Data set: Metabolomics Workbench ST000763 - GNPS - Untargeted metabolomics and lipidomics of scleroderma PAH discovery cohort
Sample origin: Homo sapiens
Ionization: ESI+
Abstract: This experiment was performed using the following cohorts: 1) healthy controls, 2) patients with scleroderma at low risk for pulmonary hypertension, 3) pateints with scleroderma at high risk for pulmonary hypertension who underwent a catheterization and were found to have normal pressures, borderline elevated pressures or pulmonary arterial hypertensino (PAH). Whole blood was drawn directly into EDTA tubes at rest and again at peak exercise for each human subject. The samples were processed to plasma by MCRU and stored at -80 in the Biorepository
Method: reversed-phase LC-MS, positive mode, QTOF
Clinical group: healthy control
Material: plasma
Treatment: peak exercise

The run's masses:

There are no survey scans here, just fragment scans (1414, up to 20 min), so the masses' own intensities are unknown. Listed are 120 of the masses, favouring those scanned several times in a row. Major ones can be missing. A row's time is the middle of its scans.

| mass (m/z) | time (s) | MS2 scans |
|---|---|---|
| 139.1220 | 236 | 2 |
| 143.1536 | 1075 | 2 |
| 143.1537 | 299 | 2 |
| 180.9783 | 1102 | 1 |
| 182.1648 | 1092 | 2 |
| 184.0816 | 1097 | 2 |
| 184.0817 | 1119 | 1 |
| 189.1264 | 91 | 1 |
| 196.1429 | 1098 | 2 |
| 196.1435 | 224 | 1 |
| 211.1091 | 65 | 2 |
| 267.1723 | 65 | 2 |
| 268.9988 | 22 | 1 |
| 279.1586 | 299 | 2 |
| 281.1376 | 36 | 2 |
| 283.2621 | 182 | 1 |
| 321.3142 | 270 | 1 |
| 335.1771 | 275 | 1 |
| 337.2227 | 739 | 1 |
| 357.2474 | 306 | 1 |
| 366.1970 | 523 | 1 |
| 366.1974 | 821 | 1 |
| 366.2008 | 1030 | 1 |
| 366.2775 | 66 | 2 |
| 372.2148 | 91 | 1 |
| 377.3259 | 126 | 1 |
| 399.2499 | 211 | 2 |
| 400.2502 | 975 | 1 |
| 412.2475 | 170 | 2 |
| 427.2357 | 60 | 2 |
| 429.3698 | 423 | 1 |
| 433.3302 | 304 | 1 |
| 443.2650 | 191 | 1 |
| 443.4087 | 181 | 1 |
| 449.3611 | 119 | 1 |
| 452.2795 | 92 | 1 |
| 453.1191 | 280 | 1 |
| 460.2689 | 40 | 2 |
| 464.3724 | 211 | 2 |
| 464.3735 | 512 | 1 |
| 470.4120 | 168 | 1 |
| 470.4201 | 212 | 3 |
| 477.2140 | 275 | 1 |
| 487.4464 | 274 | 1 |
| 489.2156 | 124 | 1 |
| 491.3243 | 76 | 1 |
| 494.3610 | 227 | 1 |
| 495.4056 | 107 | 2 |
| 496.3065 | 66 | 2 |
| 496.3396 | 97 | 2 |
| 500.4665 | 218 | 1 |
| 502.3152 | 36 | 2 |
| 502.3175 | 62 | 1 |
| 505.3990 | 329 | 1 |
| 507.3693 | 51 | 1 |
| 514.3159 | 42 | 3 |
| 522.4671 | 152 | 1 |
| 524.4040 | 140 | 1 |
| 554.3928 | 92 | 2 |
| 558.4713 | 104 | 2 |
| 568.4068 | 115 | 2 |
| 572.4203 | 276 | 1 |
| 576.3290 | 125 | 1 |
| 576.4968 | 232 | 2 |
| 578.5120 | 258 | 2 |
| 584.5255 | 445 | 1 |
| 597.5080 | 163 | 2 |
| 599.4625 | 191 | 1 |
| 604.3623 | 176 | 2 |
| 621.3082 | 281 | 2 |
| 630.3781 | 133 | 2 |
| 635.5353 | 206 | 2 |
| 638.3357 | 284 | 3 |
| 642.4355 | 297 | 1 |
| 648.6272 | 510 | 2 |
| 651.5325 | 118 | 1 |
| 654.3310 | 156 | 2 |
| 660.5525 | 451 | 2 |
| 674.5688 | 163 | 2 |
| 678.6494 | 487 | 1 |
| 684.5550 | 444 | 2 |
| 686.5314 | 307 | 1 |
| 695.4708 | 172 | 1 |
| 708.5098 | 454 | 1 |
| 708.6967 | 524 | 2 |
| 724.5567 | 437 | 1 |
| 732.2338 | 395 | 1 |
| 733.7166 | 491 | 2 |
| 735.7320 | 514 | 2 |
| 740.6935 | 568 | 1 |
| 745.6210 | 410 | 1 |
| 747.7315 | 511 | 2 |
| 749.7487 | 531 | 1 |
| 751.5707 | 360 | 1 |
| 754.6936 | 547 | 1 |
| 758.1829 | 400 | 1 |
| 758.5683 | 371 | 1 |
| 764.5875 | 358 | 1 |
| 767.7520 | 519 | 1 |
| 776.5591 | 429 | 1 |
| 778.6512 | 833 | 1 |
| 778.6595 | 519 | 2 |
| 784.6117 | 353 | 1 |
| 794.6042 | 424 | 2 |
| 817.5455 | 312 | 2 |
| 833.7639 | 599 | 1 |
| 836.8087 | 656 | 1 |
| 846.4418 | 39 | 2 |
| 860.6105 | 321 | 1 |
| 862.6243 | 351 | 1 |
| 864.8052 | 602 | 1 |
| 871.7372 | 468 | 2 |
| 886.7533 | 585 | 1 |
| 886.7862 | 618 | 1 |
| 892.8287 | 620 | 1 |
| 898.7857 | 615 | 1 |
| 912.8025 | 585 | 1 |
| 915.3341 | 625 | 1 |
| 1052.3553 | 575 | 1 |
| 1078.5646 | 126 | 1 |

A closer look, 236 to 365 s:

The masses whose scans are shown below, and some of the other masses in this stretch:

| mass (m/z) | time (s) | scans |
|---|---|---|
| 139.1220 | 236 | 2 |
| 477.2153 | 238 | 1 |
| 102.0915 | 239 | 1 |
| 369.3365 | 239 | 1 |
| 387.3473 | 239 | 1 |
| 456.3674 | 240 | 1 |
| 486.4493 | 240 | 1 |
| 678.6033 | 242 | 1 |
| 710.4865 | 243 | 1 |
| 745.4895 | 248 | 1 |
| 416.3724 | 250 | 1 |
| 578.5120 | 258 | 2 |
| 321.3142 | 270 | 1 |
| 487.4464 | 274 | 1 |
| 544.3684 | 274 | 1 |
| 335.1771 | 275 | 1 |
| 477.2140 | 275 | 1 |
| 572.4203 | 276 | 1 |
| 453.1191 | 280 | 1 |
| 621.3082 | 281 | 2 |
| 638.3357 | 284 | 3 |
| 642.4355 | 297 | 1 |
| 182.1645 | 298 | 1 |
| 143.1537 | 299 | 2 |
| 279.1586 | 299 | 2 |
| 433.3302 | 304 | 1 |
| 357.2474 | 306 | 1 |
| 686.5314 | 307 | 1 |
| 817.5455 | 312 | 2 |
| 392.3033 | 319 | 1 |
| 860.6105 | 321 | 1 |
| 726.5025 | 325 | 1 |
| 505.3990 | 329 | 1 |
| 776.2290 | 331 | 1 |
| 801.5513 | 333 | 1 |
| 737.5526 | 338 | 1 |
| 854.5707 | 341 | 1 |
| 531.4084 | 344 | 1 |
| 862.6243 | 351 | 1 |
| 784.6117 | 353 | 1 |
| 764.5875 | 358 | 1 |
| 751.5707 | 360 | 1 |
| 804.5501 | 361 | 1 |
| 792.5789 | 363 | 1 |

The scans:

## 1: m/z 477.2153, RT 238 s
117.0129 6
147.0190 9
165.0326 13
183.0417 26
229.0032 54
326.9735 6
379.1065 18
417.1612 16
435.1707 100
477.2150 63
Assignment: Ion formula probably C22H39O7P2+. Confidence 0.74.
Fragment ions: 229.0032 C5H11O6P2+; 379.1065 C15H25O7P2+ (loss of C7H14); 417.1612 C19H31O6P2+ (loss of C3H8O); 435.1707 C19H33O7P2+ (loss of C3H6); 477.2150 precursor

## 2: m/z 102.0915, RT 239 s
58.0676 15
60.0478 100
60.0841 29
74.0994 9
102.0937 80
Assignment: Ion formula probably C5H12NO+.

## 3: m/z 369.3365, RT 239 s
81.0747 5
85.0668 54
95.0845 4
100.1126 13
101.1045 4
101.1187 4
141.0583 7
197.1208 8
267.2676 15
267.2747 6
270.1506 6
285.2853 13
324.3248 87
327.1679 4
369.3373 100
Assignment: Ion formula probably C23H45O3+. A better scan would help confirm this.

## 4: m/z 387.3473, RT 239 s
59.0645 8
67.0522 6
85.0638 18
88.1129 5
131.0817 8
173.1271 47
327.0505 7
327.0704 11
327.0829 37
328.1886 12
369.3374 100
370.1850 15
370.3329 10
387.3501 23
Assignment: A weak lead: MG 20:0, C23H46O4, [M+H]+.

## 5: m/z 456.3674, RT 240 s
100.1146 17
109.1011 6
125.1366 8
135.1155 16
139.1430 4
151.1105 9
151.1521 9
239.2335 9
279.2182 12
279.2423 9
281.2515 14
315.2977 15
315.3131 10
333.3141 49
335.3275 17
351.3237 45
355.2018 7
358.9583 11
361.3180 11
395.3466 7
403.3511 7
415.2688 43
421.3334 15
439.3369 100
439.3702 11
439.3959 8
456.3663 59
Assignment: Composition C26H50NO5+; not identified further. A better scan would help confirm this.

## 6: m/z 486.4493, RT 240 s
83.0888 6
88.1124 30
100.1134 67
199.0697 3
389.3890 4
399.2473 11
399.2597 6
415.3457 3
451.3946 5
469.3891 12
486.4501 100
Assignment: By mass alone: 100.1134 C6H14N+, 88.1124 C5H14N+. Ranked ion formulas (unconfirmed): C29H60NO4+ 0.32.

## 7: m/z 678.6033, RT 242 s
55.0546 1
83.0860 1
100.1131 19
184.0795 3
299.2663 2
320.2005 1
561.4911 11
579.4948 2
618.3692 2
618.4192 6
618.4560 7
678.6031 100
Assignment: By mass alone: 100.1131 C6H14N+, 55.0546 C4H7+.

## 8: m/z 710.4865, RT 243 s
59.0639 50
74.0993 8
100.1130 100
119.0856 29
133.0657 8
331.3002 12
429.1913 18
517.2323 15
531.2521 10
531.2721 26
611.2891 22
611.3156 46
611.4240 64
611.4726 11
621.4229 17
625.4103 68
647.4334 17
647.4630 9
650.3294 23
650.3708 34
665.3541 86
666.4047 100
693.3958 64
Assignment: By mass alone: 119.0856 C9H11+, 100.1130 C6H14N+.

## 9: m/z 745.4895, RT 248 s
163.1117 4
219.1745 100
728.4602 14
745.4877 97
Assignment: Tentatively CC(C)(C)c1cc(Cn2c(=O)n(Cc3cc(C(C)(C)C)c(O)c(C(C)(C)C)c3)c(=O)n(Cc3cc(C(C)(C)C)c(O)c(C(C)(C)C)c3)c2=O)ccc1O (C44H61N3O6, [M+NH4]+). Confidence 0.67. Class: Benzene and substituted derivatives.
Fragment ions: 163.1117 C11H15O+; 219.1745 C15H23O+; 728.4602 C44H62N3O6+ (loss of NH3); 745.4877 precursor
Chance of each structure for C44H61N3O6 [M+NH4]+: CC(C)(C)c1cc(Cn2c(=O)n(Cc3cc(C(C)(C)C)c(O)c(C(C)(C)C)c3)c(=O)n(Cc3cc(C(C)(C)C)c(O)c(C(C)(C)C)c3)c2=O)ccc1O 0.67; not listed 0.33

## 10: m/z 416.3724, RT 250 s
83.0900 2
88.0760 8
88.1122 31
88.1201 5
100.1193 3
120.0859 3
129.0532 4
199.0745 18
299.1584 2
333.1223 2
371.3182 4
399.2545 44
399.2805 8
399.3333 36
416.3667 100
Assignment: By mass alone: 88.1122 C5H14N+, 88.0760 C4H10NO+.

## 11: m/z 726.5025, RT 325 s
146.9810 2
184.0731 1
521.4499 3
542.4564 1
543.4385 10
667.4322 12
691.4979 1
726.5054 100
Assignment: Lipid PC 30:1 (C38H74NO8P, [M+Na]+); chains and positions are not fixed. Confidence 0.98.
Fragment ions: 146.9810 C2H5NaO4P+; 667.4322 C35H65NaO8P+ (loss of C3H9N); 726.5054 precursor

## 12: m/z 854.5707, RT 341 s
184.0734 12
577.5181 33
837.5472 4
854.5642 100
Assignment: Level 4: C43H85NO13P+.
Fragment ions: 184.0734 C5H15NO4P+; 577.5181 C37H69O4+; 837.5472 C43H82O13P+ (loss of NH3)

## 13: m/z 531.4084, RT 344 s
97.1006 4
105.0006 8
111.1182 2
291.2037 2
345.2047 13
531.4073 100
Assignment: Composition C30H59O5S+; not identified further.

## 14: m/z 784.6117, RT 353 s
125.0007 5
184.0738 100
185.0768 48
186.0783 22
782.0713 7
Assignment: Ion formula probably C45H85NO7P+. The selected precursor is its M+2 isotope peak. Confidence 0.71.

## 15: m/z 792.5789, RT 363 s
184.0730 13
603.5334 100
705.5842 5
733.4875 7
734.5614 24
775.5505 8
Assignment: Lipid: PG 36:2 (C42H79O10P, [M+NH4]+). Sum composition; the individual chains are not resolved.
Fragment ions: 603.5334 C39H71O4+; 775.5505 C42H80O10P+ (loss of NH3)

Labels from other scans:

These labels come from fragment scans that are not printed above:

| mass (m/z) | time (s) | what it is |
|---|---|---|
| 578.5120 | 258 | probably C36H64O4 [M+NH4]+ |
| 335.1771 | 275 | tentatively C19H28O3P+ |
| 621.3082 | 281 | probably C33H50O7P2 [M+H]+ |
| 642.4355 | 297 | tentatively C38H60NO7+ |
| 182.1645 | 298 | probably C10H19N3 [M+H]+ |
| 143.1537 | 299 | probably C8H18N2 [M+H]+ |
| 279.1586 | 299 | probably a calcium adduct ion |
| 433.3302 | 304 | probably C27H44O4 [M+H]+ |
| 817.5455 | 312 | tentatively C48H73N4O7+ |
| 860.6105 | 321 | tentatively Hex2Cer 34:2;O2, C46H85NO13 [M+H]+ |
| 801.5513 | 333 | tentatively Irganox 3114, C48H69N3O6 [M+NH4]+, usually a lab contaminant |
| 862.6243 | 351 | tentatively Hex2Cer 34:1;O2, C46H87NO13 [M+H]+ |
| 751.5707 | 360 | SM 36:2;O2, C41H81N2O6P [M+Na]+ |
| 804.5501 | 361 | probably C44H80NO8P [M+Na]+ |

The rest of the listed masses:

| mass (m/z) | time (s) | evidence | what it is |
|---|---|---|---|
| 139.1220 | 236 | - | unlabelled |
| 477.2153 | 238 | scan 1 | tentatively C22H39O7P2+ |
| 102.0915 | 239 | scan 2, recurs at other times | tentatively C5H12NO+ (perhaps background, or a peak's tail) |
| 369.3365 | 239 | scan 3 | tentatively C23H45O3+ |
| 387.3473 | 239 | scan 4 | tentatively MG 20:0, C23H46O4 [M+H]+ |
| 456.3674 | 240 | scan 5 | probably C26H50NO5+ |
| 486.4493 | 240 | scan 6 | unlabelled |
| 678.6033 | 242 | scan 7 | unlabelled |
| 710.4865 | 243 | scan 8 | unlabelled |
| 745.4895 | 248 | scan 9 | tentatively CC(C)(C)c1cc(Cn2c(=O)n(Cc3cc(C(C)(C)C)c(O)c(C(C)(C)C)c3)c(=O)n(Cc3cc(C(C)(C)C)c(O)c(C(C)(C)C)c3)c2=O)ccc1O, C44H61N3O6 [M+NH4]+, usually a lab contaminant |
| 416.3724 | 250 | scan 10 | unlabelled |
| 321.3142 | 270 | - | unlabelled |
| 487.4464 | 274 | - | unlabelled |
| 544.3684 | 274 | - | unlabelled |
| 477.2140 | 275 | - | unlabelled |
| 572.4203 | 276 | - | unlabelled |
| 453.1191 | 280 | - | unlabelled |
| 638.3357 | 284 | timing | probably [M+NH4]+ of the molecule that gives 621.3082 (C33H50O7P2) |
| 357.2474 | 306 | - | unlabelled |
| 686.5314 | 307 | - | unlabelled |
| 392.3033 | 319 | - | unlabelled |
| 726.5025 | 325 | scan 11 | PC 30:1, C38H74NO8P [M+Na]+ |
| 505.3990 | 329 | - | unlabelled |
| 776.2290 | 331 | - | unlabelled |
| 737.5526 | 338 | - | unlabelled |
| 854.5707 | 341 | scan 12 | C43H85NO13P+ |
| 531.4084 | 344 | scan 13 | probably C30H59O5S+ |
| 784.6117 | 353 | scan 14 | perhaps an isotope peak of C45H85NO7P+ |
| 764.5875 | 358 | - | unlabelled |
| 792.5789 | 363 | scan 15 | PG 36:2 or its isomer BMP, C42H79O10P [M+NH4]+ |

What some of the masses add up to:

- At 281 s, 2 masses probably come from one molecule, C33H50O7P2: 621.3082 [M+H]+ and 638.3357 [M+NH4]+.